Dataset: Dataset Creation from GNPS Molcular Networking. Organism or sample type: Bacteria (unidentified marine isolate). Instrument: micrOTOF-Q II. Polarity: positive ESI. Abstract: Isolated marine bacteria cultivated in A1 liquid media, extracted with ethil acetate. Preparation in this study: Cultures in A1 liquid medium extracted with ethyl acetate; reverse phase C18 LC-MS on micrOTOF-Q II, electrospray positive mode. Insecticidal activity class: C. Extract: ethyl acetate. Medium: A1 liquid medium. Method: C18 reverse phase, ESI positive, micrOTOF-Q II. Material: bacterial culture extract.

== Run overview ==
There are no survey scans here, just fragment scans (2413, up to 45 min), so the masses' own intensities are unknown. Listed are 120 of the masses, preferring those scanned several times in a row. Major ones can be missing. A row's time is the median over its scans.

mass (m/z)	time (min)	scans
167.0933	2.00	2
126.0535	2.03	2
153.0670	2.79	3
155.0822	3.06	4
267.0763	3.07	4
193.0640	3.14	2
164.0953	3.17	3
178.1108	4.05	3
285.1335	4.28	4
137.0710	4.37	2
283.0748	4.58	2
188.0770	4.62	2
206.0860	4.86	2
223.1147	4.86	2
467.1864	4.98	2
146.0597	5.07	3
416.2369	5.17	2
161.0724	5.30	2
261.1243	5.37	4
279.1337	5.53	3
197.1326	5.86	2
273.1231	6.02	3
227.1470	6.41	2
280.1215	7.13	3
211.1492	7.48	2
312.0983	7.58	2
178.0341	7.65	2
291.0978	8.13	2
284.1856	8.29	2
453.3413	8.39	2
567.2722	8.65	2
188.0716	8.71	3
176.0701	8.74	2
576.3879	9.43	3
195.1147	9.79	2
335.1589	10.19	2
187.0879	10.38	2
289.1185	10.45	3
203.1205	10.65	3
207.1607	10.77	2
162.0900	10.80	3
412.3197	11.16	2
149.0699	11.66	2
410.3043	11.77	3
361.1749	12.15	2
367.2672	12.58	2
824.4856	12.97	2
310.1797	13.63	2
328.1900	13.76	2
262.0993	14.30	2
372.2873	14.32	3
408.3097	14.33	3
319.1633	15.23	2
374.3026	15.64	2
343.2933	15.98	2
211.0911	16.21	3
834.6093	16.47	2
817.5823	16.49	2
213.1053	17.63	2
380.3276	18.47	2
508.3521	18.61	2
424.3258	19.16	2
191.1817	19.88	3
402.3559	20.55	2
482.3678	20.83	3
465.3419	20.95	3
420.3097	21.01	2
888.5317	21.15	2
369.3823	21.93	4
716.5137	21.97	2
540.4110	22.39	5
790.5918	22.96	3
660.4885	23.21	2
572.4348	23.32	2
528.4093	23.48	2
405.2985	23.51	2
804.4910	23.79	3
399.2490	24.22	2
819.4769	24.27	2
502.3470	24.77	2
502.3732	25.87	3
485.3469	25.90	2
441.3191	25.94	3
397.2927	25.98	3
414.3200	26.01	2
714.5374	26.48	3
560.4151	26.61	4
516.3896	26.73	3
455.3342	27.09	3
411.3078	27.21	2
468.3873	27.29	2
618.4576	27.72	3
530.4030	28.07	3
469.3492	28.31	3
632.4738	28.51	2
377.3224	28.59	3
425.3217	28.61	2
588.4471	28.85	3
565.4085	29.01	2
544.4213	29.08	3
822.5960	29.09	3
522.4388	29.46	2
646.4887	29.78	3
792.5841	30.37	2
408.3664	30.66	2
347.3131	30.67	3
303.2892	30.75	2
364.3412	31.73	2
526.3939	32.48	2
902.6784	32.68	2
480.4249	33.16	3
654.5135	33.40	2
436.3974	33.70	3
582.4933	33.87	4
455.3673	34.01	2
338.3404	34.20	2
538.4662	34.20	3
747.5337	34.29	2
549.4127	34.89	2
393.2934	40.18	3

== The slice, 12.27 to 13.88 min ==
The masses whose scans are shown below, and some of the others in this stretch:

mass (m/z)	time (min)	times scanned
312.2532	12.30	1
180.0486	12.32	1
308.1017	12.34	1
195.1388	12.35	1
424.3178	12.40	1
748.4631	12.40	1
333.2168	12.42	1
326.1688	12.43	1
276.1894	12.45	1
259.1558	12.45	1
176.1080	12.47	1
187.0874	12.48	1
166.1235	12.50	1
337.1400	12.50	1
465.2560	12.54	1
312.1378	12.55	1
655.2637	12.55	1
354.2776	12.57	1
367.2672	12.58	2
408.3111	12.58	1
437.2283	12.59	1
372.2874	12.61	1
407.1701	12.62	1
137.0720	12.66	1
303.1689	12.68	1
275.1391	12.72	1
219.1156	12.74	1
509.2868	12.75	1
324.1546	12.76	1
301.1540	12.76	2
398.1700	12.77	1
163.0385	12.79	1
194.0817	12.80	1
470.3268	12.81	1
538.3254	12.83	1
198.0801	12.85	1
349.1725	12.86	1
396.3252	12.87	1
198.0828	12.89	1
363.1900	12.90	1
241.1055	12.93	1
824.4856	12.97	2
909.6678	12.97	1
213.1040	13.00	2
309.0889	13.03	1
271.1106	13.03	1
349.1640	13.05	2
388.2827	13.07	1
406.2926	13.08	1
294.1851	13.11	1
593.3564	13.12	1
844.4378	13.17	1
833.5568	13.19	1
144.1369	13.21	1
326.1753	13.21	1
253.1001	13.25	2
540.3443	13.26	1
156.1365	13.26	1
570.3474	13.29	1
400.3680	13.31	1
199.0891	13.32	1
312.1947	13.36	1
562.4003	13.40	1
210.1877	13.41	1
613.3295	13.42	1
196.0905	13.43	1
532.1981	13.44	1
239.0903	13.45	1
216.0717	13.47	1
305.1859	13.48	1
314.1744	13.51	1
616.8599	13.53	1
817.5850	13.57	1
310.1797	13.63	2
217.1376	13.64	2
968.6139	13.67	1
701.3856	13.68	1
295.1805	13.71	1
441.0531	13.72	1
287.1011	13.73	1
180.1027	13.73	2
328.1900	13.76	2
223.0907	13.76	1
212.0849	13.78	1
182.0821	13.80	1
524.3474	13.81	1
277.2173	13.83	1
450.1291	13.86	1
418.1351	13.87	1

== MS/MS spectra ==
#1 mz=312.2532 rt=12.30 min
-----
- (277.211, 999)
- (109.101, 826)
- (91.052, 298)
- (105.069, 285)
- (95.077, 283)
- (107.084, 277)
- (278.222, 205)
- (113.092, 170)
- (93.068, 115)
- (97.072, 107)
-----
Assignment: Ion formula probably C18H34NO3+.
Peaks: 91.052: C7H7+; 93.068: C7H9+; 105.069: C8H9+; 107.084: C8H11+; 109.101: C8H13+

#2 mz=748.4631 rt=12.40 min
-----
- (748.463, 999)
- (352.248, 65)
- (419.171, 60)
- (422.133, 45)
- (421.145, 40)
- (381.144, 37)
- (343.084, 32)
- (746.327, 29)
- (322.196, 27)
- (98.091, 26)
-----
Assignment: No annotation.

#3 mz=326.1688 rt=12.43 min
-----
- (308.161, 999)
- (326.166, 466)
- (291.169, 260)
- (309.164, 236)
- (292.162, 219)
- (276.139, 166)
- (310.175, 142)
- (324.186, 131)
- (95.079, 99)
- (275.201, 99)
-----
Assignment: Candidate ion formulas, none certain: C15H24N3O5+, score 0.16.

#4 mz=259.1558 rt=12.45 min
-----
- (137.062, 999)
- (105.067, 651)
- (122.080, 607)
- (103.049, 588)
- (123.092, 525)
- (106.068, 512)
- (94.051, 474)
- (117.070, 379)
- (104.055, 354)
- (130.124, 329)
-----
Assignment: Fragments with one fitting formula: 130.124 C7H16NO+, 123.092 C7H11N2+.

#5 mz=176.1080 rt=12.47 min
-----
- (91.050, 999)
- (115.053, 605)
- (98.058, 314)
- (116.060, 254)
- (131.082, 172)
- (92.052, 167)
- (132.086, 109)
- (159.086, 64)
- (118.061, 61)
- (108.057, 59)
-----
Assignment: Ion formula probably C11H14NO+. Much of the strong signal is not assigned to this ion.

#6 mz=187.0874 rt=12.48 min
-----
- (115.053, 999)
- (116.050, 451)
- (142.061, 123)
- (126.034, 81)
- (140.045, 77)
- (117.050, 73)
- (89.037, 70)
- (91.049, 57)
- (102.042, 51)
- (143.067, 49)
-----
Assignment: Likely formula C11H10N2O ([M+H]+, ion C11H11N2O+).
Peaks: 89.037: C7H5+; 115.053: C9H7+; 116.050: C8H6N+
Candidates for C11H10N2O [M+H]+, with the chance of each: 4-methylquinoline-2-carboxamide, Cc1cc(C(N)=O)nc2ccccc12, p=0.35; not listed, p=0.65

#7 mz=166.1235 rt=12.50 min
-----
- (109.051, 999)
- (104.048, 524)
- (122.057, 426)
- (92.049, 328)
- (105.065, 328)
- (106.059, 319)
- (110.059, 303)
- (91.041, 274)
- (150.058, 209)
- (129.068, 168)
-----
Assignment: Ion formula probably C10H16NO+.
Peaks: 92.049: C6H6N+; 104.048: C7H6N+; 110.059: C6H8NO+

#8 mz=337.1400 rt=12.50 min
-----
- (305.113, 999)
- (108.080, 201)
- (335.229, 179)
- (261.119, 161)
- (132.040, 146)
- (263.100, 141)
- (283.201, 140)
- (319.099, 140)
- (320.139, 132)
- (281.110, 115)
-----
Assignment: Neutral losses: CH4O to 305.113. Candidate ion formulas, none certain: C16H21N2O6+, score 0.21.

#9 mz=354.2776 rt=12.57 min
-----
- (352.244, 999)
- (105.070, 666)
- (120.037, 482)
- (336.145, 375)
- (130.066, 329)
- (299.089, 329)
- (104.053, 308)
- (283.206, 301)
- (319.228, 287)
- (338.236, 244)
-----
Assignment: No annotation.

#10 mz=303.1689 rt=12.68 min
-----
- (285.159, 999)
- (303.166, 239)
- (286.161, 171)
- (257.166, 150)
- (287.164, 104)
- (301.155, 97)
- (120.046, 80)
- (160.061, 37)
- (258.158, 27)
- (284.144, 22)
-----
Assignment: Likely formula C17H22N2O3 ([M+H]+, ion C17H23N2O3+).
Peaks: 257.166: C16H21N2O+; 285.159: C17H21N2O2+; 303.166: C17H23N2O3+ (precursor)

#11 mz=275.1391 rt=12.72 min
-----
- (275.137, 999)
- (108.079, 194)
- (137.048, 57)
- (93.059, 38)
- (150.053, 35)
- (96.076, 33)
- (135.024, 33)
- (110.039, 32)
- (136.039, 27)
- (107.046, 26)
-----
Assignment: Candidate ion formulas, none certain: C15H19N2O3+, score 0.55. The first would be C15H18N2O3 as [M+H]+. Assuming C15H19N2O3+: fragments: 150.053 C8H8NO2+, 136.039 C7H6NO2+, 108.079 C7H10N+, 107.046 C2H7N2O3+.

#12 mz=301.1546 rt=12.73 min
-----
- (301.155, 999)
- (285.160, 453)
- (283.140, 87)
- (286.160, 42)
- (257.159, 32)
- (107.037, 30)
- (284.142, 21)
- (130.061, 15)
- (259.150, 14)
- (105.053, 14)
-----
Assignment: Ion formula probably C17H21N2O3+.

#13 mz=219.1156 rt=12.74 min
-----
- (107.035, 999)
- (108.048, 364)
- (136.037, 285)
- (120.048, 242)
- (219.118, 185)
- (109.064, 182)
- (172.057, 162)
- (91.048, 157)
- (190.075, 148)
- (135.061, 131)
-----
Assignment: Candidate ion formulas, none certain: C9H19N2O2S+, score 0.36.

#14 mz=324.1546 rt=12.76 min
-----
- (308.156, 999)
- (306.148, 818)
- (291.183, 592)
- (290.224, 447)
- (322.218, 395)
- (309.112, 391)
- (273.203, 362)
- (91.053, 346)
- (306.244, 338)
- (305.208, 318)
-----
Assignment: No confident match or formula.

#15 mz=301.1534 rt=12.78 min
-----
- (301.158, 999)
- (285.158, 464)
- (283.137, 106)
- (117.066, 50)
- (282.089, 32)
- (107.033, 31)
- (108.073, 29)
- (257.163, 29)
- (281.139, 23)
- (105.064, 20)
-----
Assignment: Candidate ion formulas, none certain: C17H21N2O3+, score 0.26.

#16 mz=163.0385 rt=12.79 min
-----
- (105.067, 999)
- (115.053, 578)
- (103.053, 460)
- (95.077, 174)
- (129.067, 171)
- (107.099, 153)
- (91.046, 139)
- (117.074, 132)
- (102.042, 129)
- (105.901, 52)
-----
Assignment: Ion formula probably C9H7O3+. Much of the strong signal is not assigned to this ion.

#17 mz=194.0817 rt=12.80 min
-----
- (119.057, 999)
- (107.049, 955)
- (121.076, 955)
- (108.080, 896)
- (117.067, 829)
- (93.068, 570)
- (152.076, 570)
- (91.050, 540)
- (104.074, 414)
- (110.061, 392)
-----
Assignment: Likely formula C10H11NO3 ([M+H]+, ion C10H12NO3+).

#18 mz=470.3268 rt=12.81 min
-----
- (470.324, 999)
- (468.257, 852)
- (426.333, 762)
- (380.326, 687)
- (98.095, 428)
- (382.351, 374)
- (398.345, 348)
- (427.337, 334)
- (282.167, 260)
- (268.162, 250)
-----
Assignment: Neutral losses: CO2 to 426.333. Fragments with one fitting formula: 98.095 C6H12N+.

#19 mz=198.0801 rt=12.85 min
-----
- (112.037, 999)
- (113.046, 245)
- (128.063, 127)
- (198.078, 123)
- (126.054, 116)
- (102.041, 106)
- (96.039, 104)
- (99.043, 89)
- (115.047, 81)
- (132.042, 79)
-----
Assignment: Candidate ion formulas, none certain: C6H16NO4S+, score 0.10.

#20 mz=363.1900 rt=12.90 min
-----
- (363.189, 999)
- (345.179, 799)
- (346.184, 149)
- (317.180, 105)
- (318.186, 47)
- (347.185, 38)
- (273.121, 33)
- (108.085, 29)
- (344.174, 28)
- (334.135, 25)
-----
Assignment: Neutral losses: H2O to 345.179, CH2O2 to 317.180. Candidate ion formulas, none certain: C19H27N2O5+, score 0.46; C17H28N2NaO5+, score 0.12.

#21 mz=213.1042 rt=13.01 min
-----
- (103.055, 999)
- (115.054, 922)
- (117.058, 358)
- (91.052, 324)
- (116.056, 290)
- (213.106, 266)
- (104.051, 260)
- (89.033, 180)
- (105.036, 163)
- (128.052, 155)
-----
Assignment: Candidate ion formulas, none certain: C13H13N2O+, score 0.34.

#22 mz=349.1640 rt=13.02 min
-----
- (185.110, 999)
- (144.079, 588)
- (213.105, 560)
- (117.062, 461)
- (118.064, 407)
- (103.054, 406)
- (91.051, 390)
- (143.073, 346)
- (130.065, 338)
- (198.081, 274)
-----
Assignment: Unassigned.

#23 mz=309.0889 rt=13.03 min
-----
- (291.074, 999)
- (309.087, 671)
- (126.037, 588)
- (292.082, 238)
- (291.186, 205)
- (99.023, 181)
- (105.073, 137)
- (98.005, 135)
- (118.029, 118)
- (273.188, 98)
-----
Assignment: Neutral losses: H2O to 291.074. Candidate ion formulas, none certain: C12H18N2NaO4S+, score 0.09.

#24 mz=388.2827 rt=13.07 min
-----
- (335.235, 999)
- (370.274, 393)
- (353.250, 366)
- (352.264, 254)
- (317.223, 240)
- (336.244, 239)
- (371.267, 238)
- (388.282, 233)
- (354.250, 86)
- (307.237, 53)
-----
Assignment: Composition C24H38NO3+; not identified further. Likely class: Steroids and steroid derivatives.
Peaks: 307.237: C23H31+; 317.223: C24H29+; 335.235: C24H31O+; 352.264: C24H34NO+; 353.250: C24H33O2+; 370.274: C24H36NO2+; 388.282: C24H38NO3+ (precursor)

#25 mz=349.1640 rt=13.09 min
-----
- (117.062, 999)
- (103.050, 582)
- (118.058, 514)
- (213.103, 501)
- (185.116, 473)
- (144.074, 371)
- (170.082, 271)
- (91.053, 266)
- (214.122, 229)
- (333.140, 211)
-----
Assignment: Unassigned.

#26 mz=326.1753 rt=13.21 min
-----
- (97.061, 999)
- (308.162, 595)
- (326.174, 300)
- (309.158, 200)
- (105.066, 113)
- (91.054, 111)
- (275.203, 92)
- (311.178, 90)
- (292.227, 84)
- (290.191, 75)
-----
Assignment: Neutral losses: H2O to 308.162. Fragments with one fitting formula: 91.054 C7H7+. Candidate ion formulas, none certain: C12H28N3O5S+, score 0.11.

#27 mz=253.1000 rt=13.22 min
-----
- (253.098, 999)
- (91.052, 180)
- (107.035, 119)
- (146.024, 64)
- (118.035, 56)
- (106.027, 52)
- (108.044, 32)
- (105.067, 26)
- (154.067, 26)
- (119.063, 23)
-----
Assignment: No confident match or formula.

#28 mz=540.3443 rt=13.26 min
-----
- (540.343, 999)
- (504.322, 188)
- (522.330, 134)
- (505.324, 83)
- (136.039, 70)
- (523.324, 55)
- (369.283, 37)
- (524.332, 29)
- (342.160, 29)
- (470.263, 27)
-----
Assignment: Neutral losses: H2O to 522.330, 2 H2O to 504.322.

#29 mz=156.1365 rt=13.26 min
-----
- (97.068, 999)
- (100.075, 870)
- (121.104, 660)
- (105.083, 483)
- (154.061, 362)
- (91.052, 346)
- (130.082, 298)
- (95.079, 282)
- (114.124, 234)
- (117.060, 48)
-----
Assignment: Neutral losses: C2H2O to 114.124, C4H8 to 100.075.

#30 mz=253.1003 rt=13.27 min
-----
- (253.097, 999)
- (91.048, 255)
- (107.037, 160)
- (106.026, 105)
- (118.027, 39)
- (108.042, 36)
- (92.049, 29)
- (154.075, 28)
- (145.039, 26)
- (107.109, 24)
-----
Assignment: Neutral losses: C6H10O5 to 91.048. Candidate ion formulas, none certain: C12H17N2O2S+, score 0.47.

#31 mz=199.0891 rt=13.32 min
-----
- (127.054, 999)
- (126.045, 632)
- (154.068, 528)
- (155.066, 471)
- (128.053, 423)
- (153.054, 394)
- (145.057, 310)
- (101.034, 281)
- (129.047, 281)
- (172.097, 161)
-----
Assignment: Ion formula probably C12H11N2O+. This spectrum alone may not be enough to confirm it. Much of the strong signal is not assigned to this ion.

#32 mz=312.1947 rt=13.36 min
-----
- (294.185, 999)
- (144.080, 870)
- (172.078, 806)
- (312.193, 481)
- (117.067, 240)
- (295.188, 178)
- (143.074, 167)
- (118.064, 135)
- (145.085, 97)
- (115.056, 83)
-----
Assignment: Ion formula probably C20H26NO2+.
Peaks: 118.064: C8H8N+; 144.080: C10H10N+; 294.185: C20H24NO+; 312.193: C20H26NO2+ (precursor)

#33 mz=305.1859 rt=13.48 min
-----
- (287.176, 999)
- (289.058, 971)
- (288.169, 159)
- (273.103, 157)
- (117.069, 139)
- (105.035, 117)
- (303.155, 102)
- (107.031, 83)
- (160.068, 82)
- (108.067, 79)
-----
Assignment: Neutral losses: H2O to 287.176.

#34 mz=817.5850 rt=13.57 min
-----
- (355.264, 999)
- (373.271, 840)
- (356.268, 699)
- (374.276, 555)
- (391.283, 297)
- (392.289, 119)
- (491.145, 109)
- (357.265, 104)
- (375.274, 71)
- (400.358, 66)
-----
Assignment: Composition C48H81O10+; not identified further. Likely class: Steroids and steroid derivatives.
Peaks: 355.264: C24H35O2+; 357.265: C20H37O5+; 373.271: C24H37O3+; 391.283: C24H39O4+

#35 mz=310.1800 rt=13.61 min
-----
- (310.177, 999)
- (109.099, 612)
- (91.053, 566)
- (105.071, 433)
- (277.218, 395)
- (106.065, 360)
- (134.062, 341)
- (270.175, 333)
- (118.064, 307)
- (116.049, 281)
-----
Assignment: Composition C20H24NO2+; not identified further. This ion alone may not settle the call.

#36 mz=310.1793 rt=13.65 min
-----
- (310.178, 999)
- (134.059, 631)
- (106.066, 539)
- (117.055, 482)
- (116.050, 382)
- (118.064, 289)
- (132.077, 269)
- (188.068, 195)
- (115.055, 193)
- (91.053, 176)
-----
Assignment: Ion formula probably C20H24NO2+.
Peaks: 91.053: C7H7+; 106.066: C7H8N+; 115.055: C9H7+; 116.050: C8H6N+; 118.064: C8H8N+; 134.059: C8H8NO+; 188.068: C11H10NO2+; 310.178: C20H24NO2+ (precursor)

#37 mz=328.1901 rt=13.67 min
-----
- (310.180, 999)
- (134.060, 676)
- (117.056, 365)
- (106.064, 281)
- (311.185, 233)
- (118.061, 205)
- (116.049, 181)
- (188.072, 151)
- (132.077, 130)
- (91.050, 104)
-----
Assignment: Composition C20H26NO3+; not identified further.
Peaks: 106.064: C7H8N+; 116.049: C8H6N+; 117.056: C5H9O3+; 134.060: C8H8NO+; 310.180: C20H24NO2+

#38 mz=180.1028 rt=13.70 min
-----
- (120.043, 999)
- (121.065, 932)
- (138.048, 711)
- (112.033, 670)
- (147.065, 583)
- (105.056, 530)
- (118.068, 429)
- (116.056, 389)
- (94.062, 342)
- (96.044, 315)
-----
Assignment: Likely formula C10H13NO2 ([M+H]+, ion C10H14NO2+). Much of the strong signal is not assigned to this ion.

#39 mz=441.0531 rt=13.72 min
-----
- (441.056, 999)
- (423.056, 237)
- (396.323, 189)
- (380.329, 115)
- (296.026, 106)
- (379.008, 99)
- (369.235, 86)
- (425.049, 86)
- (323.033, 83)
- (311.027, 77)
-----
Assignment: Ion formula probably C18H13ClF3N4O4+. This scan alone may not settle the call.

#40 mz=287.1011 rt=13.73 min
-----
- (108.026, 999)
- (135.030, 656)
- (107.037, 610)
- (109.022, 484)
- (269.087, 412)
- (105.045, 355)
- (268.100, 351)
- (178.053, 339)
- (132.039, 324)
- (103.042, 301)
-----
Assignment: Neutral losses: H2O to 269.087, C6H12O6 to 107.037.

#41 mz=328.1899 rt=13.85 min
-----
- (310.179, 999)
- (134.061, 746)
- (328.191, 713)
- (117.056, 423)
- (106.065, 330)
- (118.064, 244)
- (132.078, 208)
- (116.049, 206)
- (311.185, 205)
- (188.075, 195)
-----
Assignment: Composition C20H26NO3+; not identified further.
Peaks: 106.065: C7H8N+; 116.049: C8H6N+; 117.056: C5H9O3+; 118.064: C8H8N+; 132.078: C9H10N+; 134.061: C8H8NO+; 310.179: C20H24NO2+; 328.191: C20H26NO3+ (precursor)

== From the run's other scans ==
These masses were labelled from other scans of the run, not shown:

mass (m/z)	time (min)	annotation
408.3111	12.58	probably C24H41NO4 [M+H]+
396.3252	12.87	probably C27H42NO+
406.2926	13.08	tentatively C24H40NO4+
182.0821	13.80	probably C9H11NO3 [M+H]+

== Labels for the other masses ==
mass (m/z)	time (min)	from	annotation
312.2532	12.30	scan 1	tentatively C18H34NO3+
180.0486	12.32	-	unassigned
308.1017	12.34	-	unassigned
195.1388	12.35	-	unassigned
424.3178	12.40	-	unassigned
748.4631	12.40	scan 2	unassigned
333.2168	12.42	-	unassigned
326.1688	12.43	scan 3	unassigned
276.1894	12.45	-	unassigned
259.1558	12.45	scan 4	unassigned
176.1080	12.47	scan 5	tentatively C11H14NO+ (the spectrum may be mixed)
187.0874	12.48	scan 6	probably C11H10N2O [M+H]+
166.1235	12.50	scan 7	tentatively C10H16NO+
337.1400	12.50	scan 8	unassigned
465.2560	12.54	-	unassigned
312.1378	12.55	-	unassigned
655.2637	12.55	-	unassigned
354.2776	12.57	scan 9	unassigned
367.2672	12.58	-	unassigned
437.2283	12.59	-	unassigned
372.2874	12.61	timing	probably [M+H-2H2O]+ of the molecule that gives 408.3111 (C24H41NO4)
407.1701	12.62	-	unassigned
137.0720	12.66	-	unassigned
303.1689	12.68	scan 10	probably C17H22N2O3 [M+H]+
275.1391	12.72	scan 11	unassigned
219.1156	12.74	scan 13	unassigned
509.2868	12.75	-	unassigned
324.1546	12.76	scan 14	unassigned
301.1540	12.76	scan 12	tentatively C17H21N2O3+
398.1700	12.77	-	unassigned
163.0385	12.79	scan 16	tentatively C9H7O3+ (the spectrum may be mixed)
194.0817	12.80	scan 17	probably C10H11NO3 [M+H]+
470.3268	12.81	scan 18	unassigned
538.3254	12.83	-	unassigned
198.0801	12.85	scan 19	unassigned
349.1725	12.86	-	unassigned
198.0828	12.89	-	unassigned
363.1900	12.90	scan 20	unassigned
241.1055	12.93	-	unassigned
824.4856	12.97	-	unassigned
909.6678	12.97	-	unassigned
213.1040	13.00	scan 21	unassigned
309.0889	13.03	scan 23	unassigned
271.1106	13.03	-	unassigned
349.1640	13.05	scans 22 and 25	unassigned
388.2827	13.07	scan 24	C24H38NO3+
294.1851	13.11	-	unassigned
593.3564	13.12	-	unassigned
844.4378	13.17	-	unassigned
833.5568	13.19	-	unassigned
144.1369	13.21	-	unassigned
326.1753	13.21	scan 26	unassigned
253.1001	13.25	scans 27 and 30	unassigned
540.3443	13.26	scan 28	unassigned
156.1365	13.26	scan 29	unassigned
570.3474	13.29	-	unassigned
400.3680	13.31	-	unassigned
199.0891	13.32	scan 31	tentatively C12H11N2O+ (the spectrum may be mixed)
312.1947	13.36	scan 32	tentatively C20H26NO2+
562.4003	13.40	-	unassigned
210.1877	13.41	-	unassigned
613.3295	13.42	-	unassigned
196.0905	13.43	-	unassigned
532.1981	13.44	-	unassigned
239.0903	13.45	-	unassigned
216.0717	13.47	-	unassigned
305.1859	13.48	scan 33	unassigned
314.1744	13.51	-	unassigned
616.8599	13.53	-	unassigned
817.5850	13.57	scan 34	C48H81O10+
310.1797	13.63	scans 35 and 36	probably C20H24NO2+
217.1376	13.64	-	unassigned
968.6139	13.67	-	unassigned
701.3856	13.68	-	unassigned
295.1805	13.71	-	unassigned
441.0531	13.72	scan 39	tentatively C18H13ClF3N4O4+
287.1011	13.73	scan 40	unassigned
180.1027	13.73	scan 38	probably C10H13NO2 [M+H]+ (the spectrum may be mixed)
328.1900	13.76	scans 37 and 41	C20H26NO3+
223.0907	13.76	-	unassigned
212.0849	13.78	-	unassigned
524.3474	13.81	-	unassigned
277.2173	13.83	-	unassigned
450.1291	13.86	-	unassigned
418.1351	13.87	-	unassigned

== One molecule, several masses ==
- At 12.58 min, 2 masses probably come from one molecule, C24H41NO4: 408.3111 [M+H]+ and 372.2874 [M+H-2H2O]+.